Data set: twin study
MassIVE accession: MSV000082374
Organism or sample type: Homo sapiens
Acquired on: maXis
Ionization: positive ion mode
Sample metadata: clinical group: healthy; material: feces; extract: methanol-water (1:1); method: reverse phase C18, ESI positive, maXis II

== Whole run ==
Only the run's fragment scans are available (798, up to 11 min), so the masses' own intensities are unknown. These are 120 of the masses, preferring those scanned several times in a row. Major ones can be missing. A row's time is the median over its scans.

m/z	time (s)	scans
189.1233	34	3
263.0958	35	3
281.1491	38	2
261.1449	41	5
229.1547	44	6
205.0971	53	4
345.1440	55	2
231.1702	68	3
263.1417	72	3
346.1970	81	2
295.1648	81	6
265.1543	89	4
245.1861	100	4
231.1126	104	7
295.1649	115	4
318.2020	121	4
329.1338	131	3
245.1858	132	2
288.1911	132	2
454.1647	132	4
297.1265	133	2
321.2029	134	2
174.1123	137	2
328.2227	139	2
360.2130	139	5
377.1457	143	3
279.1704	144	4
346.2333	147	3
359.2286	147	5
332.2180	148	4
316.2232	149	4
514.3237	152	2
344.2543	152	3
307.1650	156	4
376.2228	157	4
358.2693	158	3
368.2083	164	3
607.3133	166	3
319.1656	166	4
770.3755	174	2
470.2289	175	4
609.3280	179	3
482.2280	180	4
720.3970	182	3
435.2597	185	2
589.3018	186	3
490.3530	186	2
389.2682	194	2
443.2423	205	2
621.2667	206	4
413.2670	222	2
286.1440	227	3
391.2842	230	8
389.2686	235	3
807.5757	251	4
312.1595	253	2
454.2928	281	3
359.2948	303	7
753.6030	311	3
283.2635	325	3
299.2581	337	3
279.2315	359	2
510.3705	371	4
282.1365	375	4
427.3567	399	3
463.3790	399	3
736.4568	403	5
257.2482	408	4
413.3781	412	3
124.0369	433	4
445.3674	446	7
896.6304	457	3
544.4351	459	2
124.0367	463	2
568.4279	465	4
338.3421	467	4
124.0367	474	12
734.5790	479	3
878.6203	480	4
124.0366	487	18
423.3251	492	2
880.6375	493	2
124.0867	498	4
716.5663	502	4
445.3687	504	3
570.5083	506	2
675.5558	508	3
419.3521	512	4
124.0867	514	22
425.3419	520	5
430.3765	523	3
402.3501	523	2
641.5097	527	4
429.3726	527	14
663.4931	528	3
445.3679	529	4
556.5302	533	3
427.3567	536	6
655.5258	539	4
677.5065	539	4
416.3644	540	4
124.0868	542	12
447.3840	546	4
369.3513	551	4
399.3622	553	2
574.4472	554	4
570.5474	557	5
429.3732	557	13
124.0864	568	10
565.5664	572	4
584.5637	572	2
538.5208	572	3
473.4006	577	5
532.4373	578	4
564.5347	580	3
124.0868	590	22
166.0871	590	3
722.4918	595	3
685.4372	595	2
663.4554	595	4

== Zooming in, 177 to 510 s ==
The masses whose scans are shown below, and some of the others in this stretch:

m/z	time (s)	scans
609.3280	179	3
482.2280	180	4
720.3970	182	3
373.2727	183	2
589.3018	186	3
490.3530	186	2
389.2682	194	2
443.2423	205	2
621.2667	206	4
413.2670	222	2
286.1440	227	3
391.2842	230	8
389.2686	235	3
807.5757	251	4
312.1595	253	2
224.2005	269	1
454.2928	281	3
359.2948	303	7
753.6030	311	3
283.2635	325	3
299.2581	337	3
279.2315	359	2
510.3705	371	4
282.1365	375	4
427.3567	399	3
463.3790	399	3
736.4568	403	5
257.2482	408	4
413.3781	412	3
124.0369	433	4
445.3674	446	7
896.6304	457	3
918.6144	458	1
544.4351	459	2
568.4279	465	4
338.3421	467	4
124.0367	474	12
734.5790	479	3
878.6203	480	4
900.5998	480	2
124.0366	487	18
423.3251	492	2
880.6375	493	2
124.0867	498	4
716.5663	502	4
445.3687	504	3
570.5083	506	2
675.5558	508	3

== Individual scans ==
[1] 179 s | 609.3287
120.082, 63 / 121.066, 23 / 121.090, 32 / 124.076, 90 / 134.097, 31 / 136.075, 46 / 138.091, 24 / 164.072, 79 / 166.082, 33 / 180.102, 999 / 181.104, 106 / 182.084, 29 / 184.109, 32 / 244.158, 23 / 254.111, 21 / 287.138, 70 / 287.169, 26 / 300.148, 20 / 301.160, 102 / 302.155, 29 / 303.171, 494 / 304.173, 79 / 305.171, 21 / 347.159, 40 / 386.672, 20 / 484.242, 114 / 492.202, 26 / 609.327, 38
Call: Ion C33H45N4O7+, likely [M+H]+ of C33H44N4O7; structure open. Class: Tetrapyrroles and derivatives.
Peak assignments:
- 609.327 C33H45N4O7+ (precursor)
- 303.171 C17H23N2O3+
- 180.102 C10H14NO2+
- 136.075 C8H10NO+
- 124.076 C7H10NO+
- 120.082 C8H10N+

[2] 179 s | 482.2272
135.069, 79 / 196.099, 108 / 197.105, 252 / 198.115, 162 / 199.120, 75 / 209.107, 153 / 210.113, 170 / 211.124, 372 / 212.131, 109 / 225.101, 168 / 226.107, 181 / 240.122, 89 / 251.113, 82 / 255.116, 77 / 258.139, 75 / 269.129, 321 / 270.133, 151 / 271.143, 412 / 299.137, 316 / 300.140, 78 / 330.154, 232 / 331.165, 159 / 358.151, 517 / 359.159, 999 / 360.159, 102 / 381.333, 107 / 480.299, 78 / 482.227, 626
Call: Tentative composition C26H32N3O6+. A better scan would help confirm this.

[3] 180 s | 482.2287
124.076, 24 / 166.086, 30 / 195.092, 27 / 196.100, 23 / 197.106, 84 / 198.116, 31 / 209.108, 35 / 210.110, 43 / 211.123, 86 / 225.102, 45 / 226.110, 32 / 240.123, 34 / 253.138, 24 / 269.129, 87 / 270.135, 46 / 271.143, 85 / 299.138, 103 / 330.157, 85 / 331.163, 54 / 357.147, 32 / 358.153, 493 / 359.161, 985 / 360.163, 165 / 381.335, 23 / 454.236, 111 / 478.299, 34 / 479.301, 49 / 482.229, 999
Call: Ion C26H32N3O6+, likely [M+H]+ of C26H31N3O6; structure open. A better scan would help confirm this.
Peak assignments:
- 482.229 C26H32N3O6+ (precursor)
- 359.161 C19H23N2O5+
- 358.153 C19H22N2O5+•
- 299.138 C17H19N2O3+
- 271.143 C16H19N2O2+
- 269.129 C16H17N2O2+
- 225.102 C14H13N2O+
- 211.123 C14H15N2+

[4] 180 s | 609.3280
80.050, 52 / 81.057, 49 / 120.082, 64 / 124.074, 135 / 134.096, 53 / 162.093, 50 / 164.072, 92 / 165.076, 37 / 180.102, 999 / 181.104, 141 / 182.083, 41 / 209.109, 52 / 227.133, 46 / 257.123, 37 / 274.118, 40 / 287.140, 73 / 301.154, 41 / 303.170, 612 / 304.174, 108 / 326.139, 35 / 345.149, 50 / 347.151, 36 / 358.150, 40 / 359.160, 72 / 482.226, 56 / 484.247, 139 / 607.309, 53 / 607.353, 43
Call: Ion C33H45N4O7+, likely [M+H]+ of C33H44N4O7; structure open.
Peak assignments:
- 484.247 C31H34NO4+
- 359.160 C19H23N2O5+
- 345.149 C23H21O3+
- 303.170 C17H23N2O3+
- 180.102 C10H14NO2+
- 134.096 C9H12N+
- 124.074 C5H8N4+•
- 120.082 C8H10N+
- 80.050 C5H6N+

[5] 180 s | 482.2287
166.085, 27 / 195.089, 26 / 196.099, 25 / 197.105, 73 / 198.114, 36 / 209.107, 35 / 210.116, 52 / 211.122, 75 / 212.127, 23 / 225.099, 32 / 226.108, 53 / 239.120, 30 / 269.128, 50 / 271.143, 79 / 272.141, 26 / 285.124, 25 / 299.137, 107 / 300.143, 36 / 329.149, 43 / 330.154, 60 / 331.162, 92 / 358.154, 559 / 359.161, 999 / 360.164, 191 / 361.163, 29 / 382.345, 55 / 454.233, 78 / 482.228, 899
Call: Ion C26H32N3O6+, likely [M+H]+ of C26H31N3O6; structure open. A better scan would help confirm this.
Peak assignments:
- 482.228 C26H32N3O6+ (precursor)
- 454.233 C25H32N3O5+
- 359.161 C19H23N2O5+
- 329.149 C18H21N2O4+
- 299.137 C14H21NO6+•
- 269.128 C16H17N2O2+
- 226.108 C11H16NO4+
- 211.122 C14H15N2+

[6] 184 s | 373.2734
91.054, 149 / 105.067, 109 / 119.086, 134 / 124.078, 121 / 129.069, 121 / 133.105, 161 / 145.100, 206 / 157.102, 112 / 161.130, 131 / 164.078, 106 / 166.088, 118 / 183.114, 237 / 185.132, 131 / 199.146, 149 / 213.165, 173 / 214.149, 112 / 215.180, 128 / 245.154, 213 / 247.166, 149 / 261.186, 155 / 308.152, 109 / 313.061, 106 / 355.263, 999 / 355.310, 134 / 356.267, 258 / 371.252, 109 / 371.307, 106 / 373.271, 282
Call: The ion is C24H37O3+.

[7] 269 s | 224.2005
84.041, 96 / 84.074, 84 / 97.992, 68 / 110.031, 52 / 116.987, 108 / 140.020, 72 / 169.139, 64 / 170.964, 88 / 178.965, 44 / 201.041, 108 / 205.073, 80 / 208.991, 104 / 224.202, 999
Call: The ion is C14H26NO+. A better scan would help confirm this.

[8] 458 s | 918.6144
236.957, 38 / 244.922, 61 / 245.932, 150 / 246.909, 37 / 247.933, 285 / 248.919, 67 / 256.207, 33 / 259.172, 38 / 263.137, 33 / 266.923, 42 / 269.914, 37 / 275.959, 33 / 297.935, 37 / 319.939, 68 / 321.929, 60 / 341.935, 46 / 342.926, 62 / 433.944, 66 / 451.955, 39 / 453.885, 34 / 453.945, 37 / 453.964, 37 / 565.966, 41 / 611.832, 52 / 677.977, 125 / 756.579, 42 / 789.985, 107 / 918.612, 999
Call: Tentative composition C46H89NNaO15+. Another ion of the same compound would help confirm this.

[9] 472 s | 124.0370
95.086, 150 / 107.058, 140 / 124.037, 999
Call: Tentative composition C4H7NNaO2+. A better scan would help confirm this.

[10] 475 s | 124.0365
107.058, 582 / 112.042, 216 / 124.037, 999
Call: Tentative composition C4H7NNaO2+. A better scan would help confirm this.

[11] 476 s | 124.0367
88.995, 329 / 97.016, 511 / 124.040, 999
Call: Tentative composition C4H7NNaO2+. A better scan would help confirm this.

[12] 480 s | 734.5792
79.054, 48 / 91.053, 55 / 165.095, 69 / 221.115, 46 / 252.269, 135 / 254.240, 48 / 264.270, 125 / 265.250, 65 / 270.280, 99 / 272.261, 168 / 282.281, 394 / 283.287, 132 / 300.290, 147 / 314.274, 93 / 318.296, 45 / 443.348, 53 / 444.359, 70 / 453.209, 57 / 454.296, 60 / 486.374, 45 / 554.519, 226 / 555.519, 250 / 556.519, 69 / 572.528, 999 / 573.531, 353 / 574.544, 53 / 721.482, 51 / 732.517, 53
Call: The ion is C40H80NO10+.

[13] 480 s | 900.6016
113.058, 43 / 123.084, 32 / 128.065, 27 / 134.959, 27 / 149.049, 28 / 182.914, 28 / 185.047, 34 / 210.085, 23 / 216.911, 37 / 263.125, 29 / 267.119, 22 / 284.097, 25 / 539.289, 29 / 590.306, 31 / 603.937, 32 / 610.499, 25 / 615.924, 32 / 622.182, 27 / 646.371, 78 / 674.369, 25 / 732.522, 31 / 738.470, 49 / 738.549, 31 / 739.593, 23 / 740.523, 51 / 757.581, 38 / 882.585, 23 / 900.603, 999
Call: The ion is C46H87NNaO14+. Another ion of the same compound would help confirm this.

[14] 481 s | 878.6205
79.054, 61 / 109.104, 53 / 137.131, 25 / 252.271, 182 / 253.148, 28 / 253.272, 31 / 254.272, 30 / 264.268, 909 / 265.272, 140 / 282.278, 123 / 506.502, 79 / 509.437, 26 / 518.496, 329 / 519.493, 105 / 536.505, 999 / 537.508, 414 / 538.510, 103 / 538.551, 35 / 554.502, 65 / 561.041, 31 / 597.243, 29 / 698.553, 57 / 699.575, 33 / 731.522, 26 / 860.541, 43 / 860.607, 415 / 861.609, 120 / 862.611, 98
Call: A weak lead: Hex2Cer 34:1;O3, C46H87NO14, [M+H]+. A better scan would help confirm this.
Peak assignments:
- 860.607 C46H86NO13+
- 536.505 C34H66NO3+
- 282.278 C18H36NO+
- 264.268 C18H34N+
- 79.054 C6H7+

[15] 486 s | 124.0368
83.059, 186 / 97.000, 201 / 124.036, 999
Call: Tentative composition C4H7NNaO2+. A better scan would help confirm this.

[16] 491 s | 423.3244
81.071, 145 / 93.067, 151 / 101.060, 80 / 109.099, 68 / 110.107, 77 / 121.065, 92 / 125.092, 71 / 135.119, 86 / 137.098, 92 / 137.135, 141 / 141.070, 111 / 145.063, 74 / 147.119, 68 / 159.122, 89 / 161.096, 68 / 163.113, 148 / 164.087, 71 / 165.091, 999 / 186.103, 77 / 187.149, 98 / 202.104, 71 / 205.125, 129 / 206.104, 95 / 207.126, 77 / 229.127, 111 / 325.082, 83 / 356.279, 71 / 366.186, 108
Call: The ion is C29H43O2+. A better scan would help confirm this.
Peak assignments:
- 187.149 C14H19+
- 165.091 C10H13O2+
- 163.113 C11H15O+
- 161.096 C11H13O+
- 141.070 C11H9+
- 121.065 C8H9O+
- 101.060 C5H9O2+
- 81.071 C6H9+

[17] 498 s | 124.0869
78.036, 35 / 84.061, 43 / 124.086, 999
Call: The ion is C6H10N3+. A better scan would help confirm this.

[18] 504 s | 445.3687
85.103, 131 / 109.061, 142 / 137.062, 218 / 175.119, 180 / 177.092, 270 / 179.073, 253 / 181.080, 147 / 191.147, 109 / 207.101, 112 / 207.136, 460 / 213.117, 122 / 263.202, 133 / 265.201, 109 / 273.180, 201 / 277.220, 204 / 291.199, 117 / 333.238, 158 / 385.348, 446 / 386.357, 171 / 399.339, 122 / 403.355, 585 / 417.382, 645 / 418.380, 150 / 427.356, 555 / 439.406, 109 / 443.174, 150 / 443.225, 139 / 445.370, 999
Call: Tentative composition C29H49O3+. A better scan would help confirm this.

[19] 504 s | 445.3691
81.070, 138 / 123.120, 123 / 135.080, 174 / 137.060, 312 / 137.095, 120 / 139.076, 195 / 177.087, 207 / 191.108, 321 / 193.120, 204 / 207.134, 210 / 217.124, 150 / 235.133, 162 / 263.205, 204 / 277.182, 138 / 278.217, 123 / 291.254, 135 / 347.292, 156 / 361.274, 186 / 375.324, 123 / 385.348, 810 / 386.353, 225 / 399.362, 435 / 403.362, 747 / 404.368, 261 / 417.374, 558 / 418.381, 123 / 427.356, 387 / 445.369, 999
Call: Tentative composition C29H49O3+. A better scan would help confirm this.

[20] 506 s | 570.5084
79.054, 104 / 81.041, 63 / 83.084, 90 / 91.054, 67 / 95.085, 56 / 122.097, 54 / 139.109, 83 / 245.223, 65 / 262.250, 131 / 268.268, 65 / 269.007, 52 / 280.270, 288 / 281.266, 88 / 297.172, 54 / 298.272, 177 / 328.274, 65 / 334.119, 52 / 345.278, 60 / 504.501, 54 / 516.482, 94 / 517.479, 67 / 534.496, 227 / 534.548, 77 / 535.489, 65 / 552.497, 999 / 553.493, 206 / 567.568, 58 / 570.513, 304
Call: Tentative composition C34H68NO5+.
Peak assignments:
- 570.513 C34H68NO5+ (precursor)
- 552.497 C34H66NO4+
- 122.097 C8H12N+
- 95.085 C7H11+
- 91.054 C7H7+
- 79.054 C6H7+

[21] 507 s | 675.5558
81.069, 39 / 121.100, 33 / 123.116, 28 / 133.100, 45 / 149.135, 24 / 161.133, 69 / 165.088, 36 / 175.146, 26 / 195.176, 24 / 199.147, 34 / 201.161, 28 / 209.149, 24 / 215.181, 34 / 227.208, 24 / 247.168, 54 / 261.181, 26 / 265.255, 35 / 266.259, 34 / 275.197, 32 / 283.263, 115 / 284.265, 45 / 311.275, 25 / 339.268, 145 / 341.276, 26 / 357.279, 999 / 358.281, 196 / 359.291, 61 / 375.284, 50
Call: Tentative composition C42H75O6+. A better scan would help confirm this.
Peak assignments:
- 357.279 C24H37O2+
- 339.268 C24H35O+
- 283.263 C18H35O2+
- 161.133 C12H17+

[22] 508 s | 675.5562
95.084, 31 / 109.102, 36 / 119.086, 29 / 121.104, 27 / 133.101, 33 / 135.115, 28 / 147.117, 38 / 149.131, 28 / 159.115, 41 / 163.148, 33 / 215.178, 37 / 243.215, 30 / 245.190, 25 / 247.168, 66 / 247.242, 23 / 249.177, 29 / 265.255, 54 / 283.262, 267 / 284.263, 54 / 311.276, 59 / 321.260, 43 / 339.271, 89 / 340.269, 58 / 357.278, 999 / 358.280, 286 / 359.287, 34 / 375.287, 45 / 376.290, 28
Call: Tentative composition C42H75O6+. A better scan would help confirm this.
Peak assignments:
- 357.278 C24H37O2+
- 247.168 C16H23O2+

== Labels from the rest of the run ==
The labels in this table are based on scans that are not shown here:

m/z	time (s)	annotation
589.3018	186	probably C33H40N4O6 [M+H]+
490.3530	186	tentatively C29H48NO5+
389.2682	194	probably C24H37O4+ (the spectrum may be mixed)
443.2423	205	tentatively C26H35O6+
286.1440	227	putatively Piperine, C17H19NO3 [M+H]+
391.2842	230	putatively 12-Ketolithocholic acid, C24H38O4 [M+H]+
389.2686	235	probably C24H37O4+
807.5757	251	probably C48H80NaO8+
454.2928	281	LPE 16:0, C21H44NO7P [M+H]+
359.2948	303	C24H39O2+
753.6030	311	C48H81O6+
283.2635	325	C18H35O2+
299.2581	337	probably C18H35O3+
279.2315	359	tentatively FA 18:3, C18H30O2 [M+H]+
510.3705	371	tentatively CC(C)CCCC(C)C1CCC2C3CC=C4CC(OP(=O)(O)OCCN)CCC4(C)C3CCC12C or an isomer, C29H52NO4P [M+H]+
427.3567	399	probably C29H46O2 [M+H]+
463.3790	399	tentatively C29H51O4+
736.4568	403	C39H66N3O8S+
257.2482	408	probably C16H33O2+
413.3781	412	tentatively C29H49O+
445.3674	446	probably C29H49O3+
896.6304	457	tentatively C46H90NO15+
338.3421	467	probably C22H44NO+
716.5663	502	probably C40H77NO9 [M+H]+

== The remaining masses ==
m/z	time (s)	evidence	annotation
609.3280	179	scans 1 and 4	probably C33H44N4O7 [M+H]+
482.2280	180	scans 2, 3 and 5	probably C26H31N3O6 [M+H]+
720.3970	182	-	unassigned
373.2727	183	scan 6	probably C24H37O3+
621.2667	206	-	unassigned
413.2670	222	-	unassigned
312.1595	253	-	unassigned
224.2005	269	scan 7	probably C14H26NO+
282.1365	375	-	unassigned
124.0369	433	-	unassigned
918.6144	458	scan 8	tentatively C46H89NNaO15+
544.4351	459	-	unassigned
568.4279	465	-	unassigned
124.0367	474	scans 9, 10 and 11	tentatively C4H7NNaO2+
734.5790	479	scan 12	probably C40H80NO10+
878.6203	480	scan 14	tentatively Hex2Cer 34:1;O3, C46H87NO14 [M+H]+
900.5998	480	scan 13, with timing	probably [M+Na]+ of the molecule that gives 878.6203 (tentatively Hex2Cer 34:1;O3)
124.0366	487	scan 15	tentatively C4H7NNaO2+
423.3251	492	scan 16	probably C29H43O2+
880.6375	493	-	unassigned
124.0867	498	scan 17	probably C6H10N3+
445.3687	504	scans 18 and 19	tentatively C29H49O3+
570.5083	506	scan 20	tentatively C34H68NO5+
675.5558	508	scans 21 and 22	tentatively C42H75O6+

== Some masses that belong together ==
- At 480 s, 2 masses probably come from one molecule, tentatively Hex2Cer 34:1;O3 (C46H87NO14): 878.6203 [M+H]+ and 900.5998 [M+Na]+.